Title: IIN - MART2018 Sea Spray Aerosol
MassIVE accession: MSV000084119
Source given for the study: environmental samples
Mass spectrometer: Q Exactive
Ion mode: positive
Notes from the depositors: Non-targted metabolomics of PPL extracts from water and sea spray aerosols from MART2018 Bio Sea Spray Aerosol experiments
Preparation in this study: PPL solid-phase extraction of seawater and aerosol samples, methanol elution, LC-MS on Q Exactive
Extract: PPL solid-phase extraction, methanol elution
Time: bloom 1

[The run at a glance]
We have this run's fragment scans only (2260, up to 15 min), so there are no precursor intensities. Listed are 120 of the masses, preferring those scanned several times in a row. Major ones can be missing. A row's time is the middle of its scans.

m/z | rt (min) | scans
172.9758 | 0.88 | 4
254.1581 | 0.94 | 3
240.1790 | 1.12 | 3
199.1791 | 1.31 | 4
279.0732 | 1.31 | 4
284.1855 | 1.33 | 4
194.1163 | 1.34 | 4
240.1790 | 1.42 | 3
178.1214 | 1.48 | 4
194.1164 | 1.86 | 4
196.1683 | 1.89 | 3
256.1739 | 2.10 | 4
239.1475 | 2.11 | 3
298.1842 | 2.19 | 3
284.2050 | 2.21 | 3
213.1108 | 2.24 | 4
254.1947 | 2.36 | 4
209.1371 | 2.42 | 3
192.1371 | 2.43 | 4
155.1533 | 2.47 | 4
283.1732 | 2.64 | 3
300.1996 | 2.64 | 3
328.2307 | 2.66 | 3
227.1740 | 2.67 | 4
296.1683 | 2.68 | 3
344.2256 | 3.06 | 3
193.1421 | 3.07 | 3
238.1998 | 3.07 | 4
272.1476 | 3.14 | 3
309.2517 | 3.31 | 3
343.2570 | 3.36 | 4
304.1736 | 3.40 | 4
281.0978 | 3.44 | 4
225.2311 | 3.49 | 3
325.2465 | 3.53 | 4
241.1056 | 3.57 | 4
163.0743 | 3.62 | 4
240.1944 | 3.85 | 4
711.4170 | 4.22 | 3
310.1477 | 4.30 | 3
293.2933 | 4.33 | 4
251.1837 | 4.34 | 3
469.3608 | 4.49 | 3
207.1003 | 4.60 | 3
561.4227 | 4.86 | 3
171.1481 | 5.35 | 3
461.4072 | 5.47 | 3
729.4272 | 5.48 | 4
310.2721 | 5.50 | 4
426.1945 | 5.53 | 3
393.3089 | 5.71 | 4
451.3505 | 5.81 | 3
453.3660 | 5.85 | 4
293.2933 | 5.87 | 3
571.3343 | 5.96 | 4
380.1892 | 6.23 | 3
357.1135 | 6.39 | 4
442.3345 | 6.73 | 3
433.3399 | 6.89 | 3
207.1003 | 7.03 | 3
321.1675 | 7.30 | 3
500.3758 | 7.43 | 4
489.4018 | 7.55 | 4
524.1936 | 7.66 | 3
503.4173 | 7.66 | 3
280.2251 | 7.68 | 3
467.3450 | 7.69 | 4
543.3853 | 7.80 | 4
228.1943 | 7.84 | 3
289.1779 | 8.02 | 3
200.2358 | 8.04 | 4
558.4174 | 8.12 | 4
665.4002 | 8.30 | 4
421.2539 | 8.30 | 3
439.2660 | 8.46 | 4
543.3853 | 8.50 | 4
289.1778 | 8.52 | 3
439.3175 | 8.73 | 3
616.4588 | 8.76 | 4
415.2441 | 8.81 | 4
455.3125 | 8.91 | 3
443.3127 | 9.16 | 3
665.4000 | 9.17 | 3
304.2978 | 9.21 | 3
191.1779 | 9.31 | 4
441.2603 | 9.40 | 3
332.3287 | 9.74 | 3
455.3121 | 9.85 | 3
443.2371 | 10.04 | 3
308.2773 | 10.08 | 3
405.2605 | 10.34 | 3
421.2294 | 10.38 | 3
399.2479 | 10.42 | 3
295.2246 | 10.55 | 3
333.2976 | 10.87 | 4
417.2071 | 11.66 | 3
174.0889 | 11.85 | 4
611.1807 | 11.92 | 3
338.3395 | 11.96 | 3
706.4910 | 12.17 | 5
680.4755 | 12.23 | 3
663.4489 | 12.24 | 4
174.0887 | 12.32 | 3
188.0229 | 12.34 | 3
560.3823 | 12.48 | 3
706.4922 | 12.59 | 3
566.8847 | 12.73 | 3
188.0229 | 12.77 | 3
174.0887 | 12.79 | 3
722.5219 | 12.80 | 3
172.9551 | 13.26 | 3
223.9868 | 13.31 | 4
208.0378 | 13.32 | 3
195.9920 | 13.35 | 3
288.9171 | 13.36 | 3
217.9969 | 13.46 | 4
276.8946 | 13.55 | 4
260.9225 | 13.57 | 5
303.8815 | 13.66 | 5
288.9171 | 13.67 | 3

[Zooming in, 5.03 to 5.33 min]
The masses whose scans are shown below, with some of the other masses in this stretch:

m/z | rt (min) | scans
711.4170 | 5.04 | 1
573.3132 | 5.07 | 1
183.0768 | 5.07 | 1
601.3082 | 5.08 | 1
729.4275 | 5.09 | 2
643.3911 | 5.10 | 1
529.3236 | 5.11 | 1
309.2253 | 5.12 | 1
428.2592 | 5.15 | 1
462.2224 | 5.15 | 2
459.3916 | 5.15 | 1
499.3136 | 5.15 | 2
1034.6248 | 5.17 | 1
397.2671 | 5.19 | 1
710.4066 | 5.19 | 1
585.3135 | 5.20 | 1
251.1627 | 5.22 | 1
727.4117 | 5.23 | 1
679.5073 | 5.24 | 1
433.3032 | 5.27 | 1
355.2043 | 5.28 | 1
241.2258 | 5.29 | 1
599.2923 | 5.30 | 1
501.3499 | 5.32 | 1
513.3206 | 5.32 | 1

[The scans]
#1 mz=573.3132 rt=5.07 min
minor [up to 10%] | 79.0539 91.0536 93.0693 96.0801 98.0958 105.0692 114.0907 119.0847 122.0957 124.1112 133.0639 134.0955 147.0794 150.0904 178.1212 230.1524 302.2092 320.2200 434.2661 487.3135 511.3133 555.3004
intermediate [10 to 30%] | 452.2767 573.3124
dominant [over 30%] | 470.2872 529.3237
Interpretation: Best ion formula, uncertain: C31H45N2O8+.
Fragment ions: m/z 96.0801 C6H10N+ | m/z 98.0958 C6H12N+ | m/z 133.0639 C9H9O+ | m/z 150.0904 C9H12NO+ | m/z 320.2200 C19H30NO3+ | m/z 452.2767 C28H38NO4+ | m/z 470.2872 C28H40NO5+ | m/z 487.3135 C28H43N2O5+ | m/z 511.3133 C30H43N2O5+ | m/z 529.3237 C30H45N2O6+ | m/z 573.3124 C31H45N2O8+ precursor

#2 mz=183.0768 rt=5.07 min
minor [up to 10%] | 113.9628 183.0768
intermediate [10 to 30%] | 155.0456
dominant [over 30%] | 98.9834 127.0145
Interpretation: C6H15O4P, seen as [M+H]+; assigned to Triethyl phosphate, CCOP(=O)(OCC)OCC.
Fragment ions: m/z 98.9834 H4O4P+ | m/z 127.0145 C2H8O4P+ | m/z 155.0456 C4H12O4P+ | m/z 183.0768 C6H16O4P+ precursor
Candidates for C6H15O4P [M+H]+, with the chance of each: Triethyl phosphate, CCOP(=O)(OCC)OCC 0.98 | something else 0.02

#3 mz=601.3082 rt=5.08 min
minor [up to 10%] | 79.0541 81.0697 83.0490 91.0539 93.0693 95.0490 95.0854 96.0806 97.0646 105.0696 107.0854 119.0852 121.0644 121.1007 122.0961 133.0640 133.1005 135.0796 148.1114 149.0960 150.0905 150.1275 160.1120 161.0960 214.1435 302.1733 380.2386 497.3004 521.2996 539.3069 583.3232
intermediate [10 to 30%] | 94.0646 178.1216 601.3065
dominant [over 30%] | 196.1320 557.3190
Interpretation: Losses from the precursor: CO2 to 557.3190. Low-mass fragments fit 150.0905 C9H12NO+, 133.1005 C10H13+, 94.0646 C6H8N+, 93.0693 C7H9+.

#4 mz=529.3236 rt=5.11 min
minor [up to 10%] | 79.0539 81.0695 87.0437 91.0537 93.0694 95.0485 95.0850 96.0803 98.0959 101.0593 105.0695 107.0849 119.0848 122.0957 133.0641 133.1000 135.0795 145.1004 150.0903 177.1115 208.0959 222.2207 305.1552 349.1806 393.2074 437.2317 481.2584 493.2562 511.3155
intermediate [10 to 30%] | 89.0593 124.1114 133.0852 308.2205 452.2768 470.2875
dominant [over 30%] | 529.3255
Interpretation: Level 4: C30H45N2O6+.
Fragment ions: m/z 79.0539 C6H7+ | m/z 81.0695 C6H9+ | m/z 87.0437 C4H7O2+ | m/z 91.0537 C7H7+ | m/z 93.0694 C7H9+ | m/z 95.0485 C6H7O+ | m/z 95.0850 C7H11+ | m/z 96.0803 C6H10N+ | m/z 98.0959 C6H12N+ | m/z 101.0593 C5H9O2+ | m/z 105.0695 C8H9+ | m/z 107.0849 C8H11+ | m/z 119.0848 C9H11+ | m/z 122.0957 C8H12N+ | m/z 124.1114 C8H14N+ | m/z 133.0641 C9H9O+ | m/z 133.1000 C10H13+ | m/z 135.0795 C9H11O+ | m/z 145.1004 C11H13+ | m/z 150.0903 C9H12NO+ | m/z 208.0959 C11H14NO3+ | m/z 222.2207 C15H28N+ | m/z 308.2205 C18H30NO3+ | m/z 452.2768 C28H38NO4+ | m/z 470.2875 C28H40NO5+ | m/z 529.3255 C30H45N2O6+ precursor

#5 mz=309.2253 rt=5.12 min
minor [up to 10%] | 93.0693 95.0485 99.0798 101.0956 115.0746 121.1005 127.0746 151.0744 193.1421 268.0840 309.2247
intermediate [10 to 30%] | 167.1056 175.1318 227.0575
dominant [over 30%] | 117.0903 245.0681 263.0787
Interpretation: Ion C15H33O6+, likely [M+H]+ of C15H32O6; structure open.
Fragment ions: m/z 99.0798 C6H11O+ | m/z 117.0903 C6H13O2+ | m/z 167.1056 C10H15O2+ | m/z 175.1318 C9H19O3+ | m/z 309.2247 C15H33O6+ precursor
Candidates for C15H32O6 [M+H]+, with the chance of each: OCCCOCCCOCCCOCCCOCCCO 0.09 | PPG (5), CC(O)COC(C)COC(C)COC(C)COC(C)CO 0.06 | something else 0.85

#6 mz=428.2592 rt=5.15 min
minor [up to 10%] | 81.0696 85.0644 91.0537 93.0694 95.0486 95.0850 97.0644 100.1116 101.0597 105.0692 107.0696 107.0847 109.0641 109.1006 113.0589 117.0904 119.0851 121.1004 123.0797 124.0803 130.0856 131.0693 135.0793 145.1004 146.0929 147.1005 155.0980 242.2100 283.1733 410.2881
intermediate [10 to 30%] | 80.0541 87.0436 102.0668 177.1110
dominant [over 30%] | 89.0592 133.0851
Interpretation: Ranked ion formulas (unconfirmed): C20H39NNaO7+, score 0.13. Low-mass fragments fit 133.0851 C6H13O3+, 95.0486 C6H7O+, 89.0592 C4H9O2+, 87.0436 C4H7O2+, 85.0644 C5H9O+, 81.0696 C6H9+. Often a marker: 133.0851 (polyethylene glycol unit), 89.0592 (polyethylene glycol unit); isomers are possible.

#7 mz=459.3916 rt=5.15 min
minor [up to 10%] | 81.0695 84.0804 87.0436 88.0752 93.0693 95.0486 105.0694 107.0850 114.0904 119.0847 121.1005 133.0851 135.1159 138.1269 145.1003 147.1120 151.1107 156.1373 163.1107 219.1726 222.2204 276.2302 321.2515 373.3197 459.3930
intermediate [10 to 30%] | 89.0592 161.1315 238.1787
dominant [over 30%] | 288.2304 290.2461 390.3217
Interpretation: Ranked ion formulas (unconfirmed): C29H51N2O2+, score 0.78. The first would be C29H50N2O2 as [M+H]+. Assuming C29H51N2O2+: fragment formulas: 373.3197 C24H41N2O+, 290.2461 C19H32NO+, 288.2304 C19H30NO+, 238.1787 C14H24NO2+, 222.2204 C15H28N+, 163.1107 C11H15O+, 161.1315 C12H17+, 145.1003 C11H13+, 138.1269 C9H16N+, 135.1159 C10H15+, 121.1005 C9H13+, 93.0693 C7H9+, 88.0752 C4H10NO+, 81.0695 C6H9+.

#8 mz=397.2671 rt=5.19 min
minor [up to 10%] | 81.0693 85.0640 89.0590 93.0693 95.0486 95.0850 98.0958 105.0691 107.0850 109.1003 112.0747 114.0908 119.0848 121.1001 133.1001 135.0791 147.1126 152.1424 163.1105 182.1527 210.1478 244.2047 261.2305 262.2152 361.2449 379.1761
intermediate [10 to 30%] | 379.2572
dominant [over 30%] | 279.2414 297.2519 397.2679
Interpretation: Ion C21H37N2O5+, likely [M+H]+ of C21H36N2O5; structure open.
Fragment ions: m/z 98.0958 C6H12N+ | m/z 182.1527 C11H20NO+ | m/z 244.2047 C17H26N+ | m/z 261.2305 C17H29N2+ | m/z 262.2152 C17H28NO+ | m/z 279.2414 C17H31N2O+ | m/z 297.2519 C17H33N2O2+ | m/z 379.2572 C21H35N2O4+ | m/z 397.2679 C21H37N2O5+ precursor

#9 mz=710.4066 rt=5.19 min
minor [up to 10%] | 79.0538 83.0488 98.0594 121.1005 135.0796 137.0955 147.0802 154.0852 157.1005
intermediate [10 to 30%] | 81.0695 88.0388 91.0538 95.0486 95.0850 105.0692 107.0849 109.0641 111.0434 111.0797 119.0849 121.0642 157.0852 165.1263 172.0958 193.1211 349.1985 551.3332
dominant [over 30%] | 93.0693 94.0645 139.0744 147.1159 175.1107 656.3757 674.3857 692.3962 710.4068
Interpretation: Composition C37H60NO12+; not identified further.
Fragment ions: m/z 79.0538 C6H7+ | m/z 81.0695 C6H9+ | m/z 83.0488 C5H7O+ | m/z 88.0388 C3H6NO2+ | m/z 91.0538 C7H7+ | m/z 93.0693 C7H9+ | m/z 94.0645 C6H8N+ | m/z 95.0486 C6H7O+ | m/z 95.0850 C7H11+ | m/z 98.0594 C5H8NO+ | m/z 105.0692 C8H9+ | m/z 107.0849 C8H11+ | m/z 109.0641 C7H9O+ | m/z 111.0434 C6H7O2+ | m/z 111.0797 C7H11O+ | m/z 119.0849 C9H11+ | m/z 121.0642 C8H9O+ | m/z 121.1005 C9H13+ | m/z 135.0796 C9H11O+ | m/z 137.0955 C9H13O+ | m/z 139.0744 C8H11O2+ | m/z 147.0802 C10H11O+ | m/z 147.1159 C11H15+ | m/z 154.0852 C8H12NO2+ | m/z 157.0852 C8H13O3+ | m/z 157.1005 C12H13+ | m/z 165.1263 C11H17O+ | m/z 172.0958 C8H14NO3+ | m/z 175.1107 C12H15O+ | m/z 193.1211 C12H17O2+ | m/z 349.1985 C20H29O5+ | m/z 551.3332 C34H47O6+ | m/z 656.3757 C37H54NO9+ | m/z 674.3857 C37H56NO10+ | m/z 692.3962 C37H58NO11+ | m/z 710.4068 C37H60NO12+ precursor

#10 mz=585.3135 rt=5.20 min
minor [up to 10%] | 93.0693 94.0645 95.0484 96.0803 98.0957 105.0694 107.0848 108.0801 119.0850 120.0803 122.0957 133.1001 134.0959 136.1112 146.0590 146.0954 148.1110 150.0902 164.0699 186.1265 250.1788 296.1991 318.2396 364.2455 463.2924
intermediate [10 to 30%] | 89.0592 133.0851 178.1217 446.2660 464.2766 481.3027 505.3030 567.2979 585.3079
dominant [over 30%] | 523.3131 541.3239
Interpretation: Ranked ion formulas (unconfirmed): C32H45N2O8+, score 0.42. Losses from the precursor: CO2 to 541.3239. Low-mass fragments fit 148.1110 C10H14N+, 146.0954 C10H12N+, 136.1112 C9H14N+, 134.0959 C9H12N+, 133.1001 C10H13+, 133.0851 C6H13O3+, 122.0957 C8H12N+, 119.0850 C9H11+, 105.0694 C8H9+, 98.0957 C6H12N+, 96.0803 C6H10N+, 95.0484 C6H7O+, 94.0645 C6H8N+, 93.0693 C7H9+, 89.0592 C4H9O2+. Often a marker: 89.0592 (polyethylene glycol unit); isomers are possible.

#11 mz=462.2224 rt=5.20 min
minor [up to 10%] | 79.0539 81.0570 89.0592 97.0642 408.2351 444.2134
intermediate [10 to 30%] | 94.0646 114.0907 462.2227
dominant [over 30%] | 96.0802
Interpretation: Low-mass fragments fit 114.0907 C6H12NO+, 96.0802 C6H10N+, 94.0646 C6H8N+, 79.0539 C6H7+.

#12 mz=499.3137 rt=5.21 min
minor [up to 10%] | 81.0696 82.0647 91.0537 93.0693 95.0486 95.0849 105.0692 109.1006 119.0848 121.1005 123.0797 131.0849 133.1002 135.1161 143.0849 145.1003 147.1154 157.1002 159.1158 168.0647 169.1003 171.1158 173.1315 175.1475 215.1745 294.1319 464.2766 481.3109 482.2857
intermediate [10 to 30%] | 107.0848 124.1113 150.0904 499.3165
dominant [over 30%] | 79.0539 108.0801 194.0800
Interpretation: Best ion formula, uncertain: C29H43N2O5+.
Fragment ions: m/z 79.0539 C6H7+ | m/z 81.0696 C6H9+ | m/z 82.0647 C5H8N+ | m/z 91.0537 C7H7+ | m/z 93.0693 C7H9+ | m/z 95.0849 C7H11+ | m/z 105.0692 C8H9+ | m/z 107.0848 C8H11+ | m/z 108.0801 C7H10N+ | m/z 119.0848 C9H11+ | m/z 124.1113 C8H14N+ | m/z 131.0849 C10H11+ | m/z 143.0849 C11H11+ | m/z 145.1003 C11H13+ | m/z 150.0904 C9H12NO+ | m/z 194.0800 C10H12NO3+ | m/z 294.1319 C15H20NO5+ | m/z 499.3165 C29H43N2O5+ precursor

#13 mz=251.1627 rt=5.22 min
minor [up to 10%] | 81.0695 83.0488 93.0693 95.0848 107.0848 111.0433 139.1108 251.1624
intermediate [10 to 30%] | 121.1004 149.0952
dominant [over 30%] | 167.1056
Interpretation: Composition C15H23O3+; not identified further.
Fragment ions: m/z 83.0488 C5H7O+ | m/z 93.0693 C7H9+ | m/z 111.0433 C6H7O2+ | m/z 121.1004 C9H13+ | m/z 149.0952 C10H13O+ | m/z 167.1056 C10H15O2+ | m/z 251.1624 C15H23O3+ precursor

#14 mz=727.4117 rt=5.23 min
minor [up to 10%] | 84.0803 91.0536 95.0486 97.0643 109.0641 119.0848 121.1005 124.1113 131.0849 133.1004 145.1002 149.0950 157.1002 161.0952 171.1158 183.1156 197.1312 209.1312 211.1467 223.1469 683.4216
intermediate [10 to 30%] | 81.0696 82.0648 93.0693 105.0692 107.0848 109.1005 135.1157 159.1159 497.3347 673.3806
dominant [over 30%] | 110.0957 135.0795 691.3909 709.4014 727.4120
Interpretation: Ranked ion formulas (unconfirmed): C40H59N2O10+, score 0.69. The first would be C40H58N2O10 as [M+H]+. Assuming C40H59N2O10+: fragments: 709.4014 C40H57N2O9+, 691.3909 C40H55N2O8+, 683.4216 C39H59N2O8+, 673.3806 C40H53N2O7+, 497.3347 C30H45N2O4+, 223.1469 C17H19+, 211.1467 C16H19+, 209.1312 C16H17+, 197.1312 C15H17+, 183.1156 C14H15+, 171.1158 C13H15+, 161.0952 C11H13O+, 159.1159 C12H15+, 157.1002 C12H13+, 149.0950 C10H13O+, 145.1002 C11H13+, 135.1157 C10H15+, 135.0795 C9H11O+, 133.1004 C10H13+, 131.0849 C10H11+, 124.1113 C8H14N+, 121.1005 C9H13+, 119.0848 C9H11+, 110.0957 C7H12N+, 109.1005 C8H13+, 109.0641 C7H9O+, 107.0848 C8H11+, 105.0692 C8H9+, 97.0643 C6H9O+, 95.0486 C6H7O+, 93.0693 C7H9+, 91.0536 C7H7+, 84.0803 C5H10N+, 82.0648 C5H8N+, 81.0696 C6H9+. Losses from the precursor: H2O to 709.4014, 2 H2O to 691.3909, 3 H2O to 673.3806.

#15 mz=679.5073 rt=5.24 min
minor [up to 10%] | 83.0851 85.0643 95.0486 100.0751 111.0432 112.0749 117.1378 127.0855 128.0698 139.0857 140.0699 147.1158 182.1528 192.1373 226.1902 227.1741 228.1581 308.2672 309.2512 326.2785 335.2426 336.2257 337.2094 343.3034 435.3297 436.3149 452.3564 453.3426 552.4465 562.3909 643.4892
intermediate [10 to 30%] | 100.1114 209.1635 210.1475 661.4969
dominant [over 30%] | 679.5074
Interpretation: [M+H]+ of C36H66N6O6; a weak lead is O=C1CCCCC(=O)NCCCCCCNC(=O)CCCCC(=O)NCCCCCCNC(=O)CCCCC(=O)NCCCCCCN1 or something close to it. Class: Lactams.
Fragment ions: m/z 83.0851 C6H11+ | m/z 100.1114 C6H14N+ | m/z 111.0432 C6H7O2+ | m/z 127.0855 C6H11N2O+ | m/z 128.0698 C6H10NO2+ | m/z 139.0857 C7H11N2O+ | m/z 140.0699 C7H10NO2+ | m/z 182.1528 C11H20NO+ | m/z 192.1373 C12H18NO+ | m/z 209.1635 C12H21N2O+ | m/z 210.1475 C12H20NO2+ | m/z 226.1902 C12H24N3O+ | m/z 227.1741 C12H23N2O2+ | m/z 228.1581 C12H22NO3+ | m/z 309.2512 C18H33N2O2+ | m/z 326.2785 C18H36N3O2+ | m/z 336.2257 C18H30N3O3+ | m/z 337.2094 C18H29N2O4+ | m/z 343.3034 C18H39N4O2+ | m/z 435.3297 C24H43N4O3+ | m/z 436.3149 C24H42N3O4+ | m/z 452.3564 C24H46N5O3+ | m/z 562.3909 C30H52N5O5+ | m/z 661.4969 C36H65N6O5+ | m/z 679.5074 C36H67N6O6+ precursor
Candidates for C36H66N6O6 [M+H]+, with the chance of each: O=C1CCCCC(=O)NCCCCCCNC(=O)CCCCC(=O)NCCCCCCNC(=O)CCCCC(=O)NCCCCCCN1 0.35 | something else 0.65

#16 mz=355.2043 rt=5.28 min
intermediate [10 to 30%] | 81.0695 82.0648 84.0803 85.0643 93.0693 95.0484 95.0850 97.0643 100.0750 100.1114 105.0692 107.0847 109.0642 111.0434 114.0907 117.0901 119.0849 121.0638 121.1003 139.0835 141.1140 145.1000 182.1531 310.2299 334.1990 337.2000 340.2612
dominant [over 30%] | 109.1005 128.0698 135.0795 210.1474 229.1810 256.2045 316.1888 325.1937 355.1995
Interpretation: Losses from the precursor: CH2O to 325.1937. Low-mass fragments fit 145.1000 C11H13+, 135.0795 C9H11O+, 128.0698 C6H10NO2+, 121.1003 C9H13+, 121.0638 C8H9O+, 119.0849 C9H11+, 117.0901 C6H13O2+, 114.0907 C6H12NO+, 111.0434 C6H7O2+, 109.1005 C8H13+, 109.0642 C7H9O+, 107.0847 C8H11+, 105.0692 C8H9+, 100.1114 C6H14N+, 100.0750 C5H10NO+, 97.0643 C6H9O+, 95.0850 C7H11+, 95.0484 C6H7O+, 93.0693 C7H9+, 85.0643 C5H9O+, 84.0803 C5H10N+, 82.0648 C5H8N+, 81.0695 C6H9+. Often a marker: 84.0803 (lysine or pipecolate immonium); isomers are possible.

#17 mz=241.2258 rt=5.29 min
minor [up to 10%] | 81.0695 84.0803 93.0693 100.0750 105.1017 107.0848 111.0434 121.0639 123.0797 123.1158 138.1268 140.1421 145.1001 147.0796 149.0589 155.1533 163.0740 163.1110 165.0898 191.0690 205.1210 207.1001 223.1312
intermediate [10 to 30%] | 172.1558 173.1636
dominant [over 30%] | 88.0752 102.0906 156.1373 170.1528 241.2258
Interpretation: Composition C14H29N2O+; not identified further.
Fragment ions: m/z 84.0803 C5H10N+ | m/z 88.0752 C4H10NO+ | m/z 102.0906 C5H12NO+ | m/z 155.1533 C9H19N2+ | m/z 156.1373 C9H18NO+ | m/z 170.1528 C10H20NO+ | m/z 173.1636 C9H21N2O+ | m/z 241.2258 C14H29N2O+ precursor

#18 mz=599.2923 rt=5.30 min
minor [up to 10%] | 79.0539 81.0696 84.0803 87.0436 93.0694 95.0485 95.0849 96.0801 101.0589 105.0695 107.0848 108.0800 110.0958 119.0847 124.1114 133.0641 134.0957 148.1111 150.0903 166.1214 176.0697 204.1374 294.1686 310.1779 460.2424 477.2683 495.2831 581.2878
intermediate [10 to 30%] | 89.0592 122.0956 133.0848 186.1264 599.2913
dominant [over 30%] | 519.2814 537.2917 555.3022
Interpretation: Ion C32H43N2O9+, likely [M+H]+ of C32H42N2O9; structure open.
Fragment ions: m/z 81.0696 C6H9+ | m/z 87.0436 C4H7O2+ | m/z 93.0694 C7H9+ | m/z 95.0485 C6H7O+ | m/z 96.0801 C6H10N+ | m/z 105.0695 C8H9+ | m/z 107.0848 C8H11+ | m/z 108.0800 C7H10N+ | m/z 110.0958 C7H12N+ | m/z 119.0847 C9H11+ | m/z 122.0956 C8H12N+ | m/z 124.1114 C8H14N+ | m/z 133.0641 C9H9O+ | m/z 134.0957 C9H12N+ | m/z 148.1111 C10H14N+ | m/z 150.0903 C9H12NO+ | m/z 166.1214 C10H16NO+ | m/z 176.0697 C10H10NO2+ | m/z 186.1264 C13H16N+ | m/z 204.1374 C13H18NO+ | m/z 294.1686 C16H24NO4+ | m/z 310.1779 C20H24NO2+ | m/z 495.2831 C29H39N2O5+ | m/z 519.2814 C31H39N2O5+ | m/z 537.2917 C31H41N2O6+ | m/z 555.3022 C31H43N2O7+ | m/z 599.2913 C32H43N2O9+ precursor

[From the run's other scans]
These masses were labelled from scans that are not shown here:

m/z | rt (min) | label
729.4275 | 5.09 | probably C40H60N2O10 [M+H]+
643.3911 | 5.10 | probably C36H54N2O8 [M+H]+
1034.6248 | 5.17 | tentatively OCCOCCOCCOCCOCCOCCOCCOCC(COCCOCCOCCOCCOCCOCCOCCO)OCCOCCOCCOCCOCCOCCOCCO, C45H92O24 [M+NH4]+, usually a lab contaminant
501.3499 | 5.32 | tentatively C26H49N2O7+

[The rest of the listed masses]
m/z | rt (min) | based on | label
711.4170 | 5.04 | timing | probably [M+H-H2O]+ of the molecule that gives 729.4275 (C40H60N2O10)
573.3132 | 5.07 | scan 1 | tentatively C31H45N2O8+
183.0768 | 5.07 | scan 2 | Triethyl phosphate, C6H15O4P [M+H]+, usually a lab contaminant
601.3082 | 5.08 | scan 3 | unassigned
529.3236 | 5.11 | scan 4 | C30H45N2O6+
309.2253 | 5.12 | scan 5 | probably C15H32O6 [M+H]+
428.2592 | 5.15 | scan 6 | unassigned
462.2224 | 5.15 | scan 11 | unassigned
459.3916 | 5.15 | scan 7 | unassigned
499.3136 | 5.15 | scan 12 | tentatively C29H43N2O5+
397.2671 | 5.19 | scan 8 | probably C21H36N2O5 [M+H]+
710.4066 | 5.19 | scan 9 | C37H60NO12+
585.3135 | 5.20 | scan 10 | unassigned
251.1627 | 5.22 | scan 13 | C15H23O3+
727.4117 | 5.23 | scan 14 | unassigned
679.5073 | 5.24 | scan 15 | tentatively O=C1CCCCC(=O)NCCCCCCNC(=O)CCCCC(=O)NCCCCCCNC(=O)CCCCC(=O)NCCCCCCN1 or an isomer, C36H66N6O6 [M+H]+, usually a lab contaminant
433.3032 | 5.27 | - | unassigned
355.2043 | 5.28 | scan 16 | unassigned
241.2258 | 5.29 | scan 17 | C14H29N2O+
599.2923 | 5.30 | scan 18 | probably C32H42N2O9 [M+H]+
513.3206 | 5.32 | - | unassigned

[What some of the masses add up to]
- At 5.09 min, 2 masses probably come from one molecule, C40H60N2O10: 729.4275 [M+H]+ and 711.4170 [M+H-H2O]+.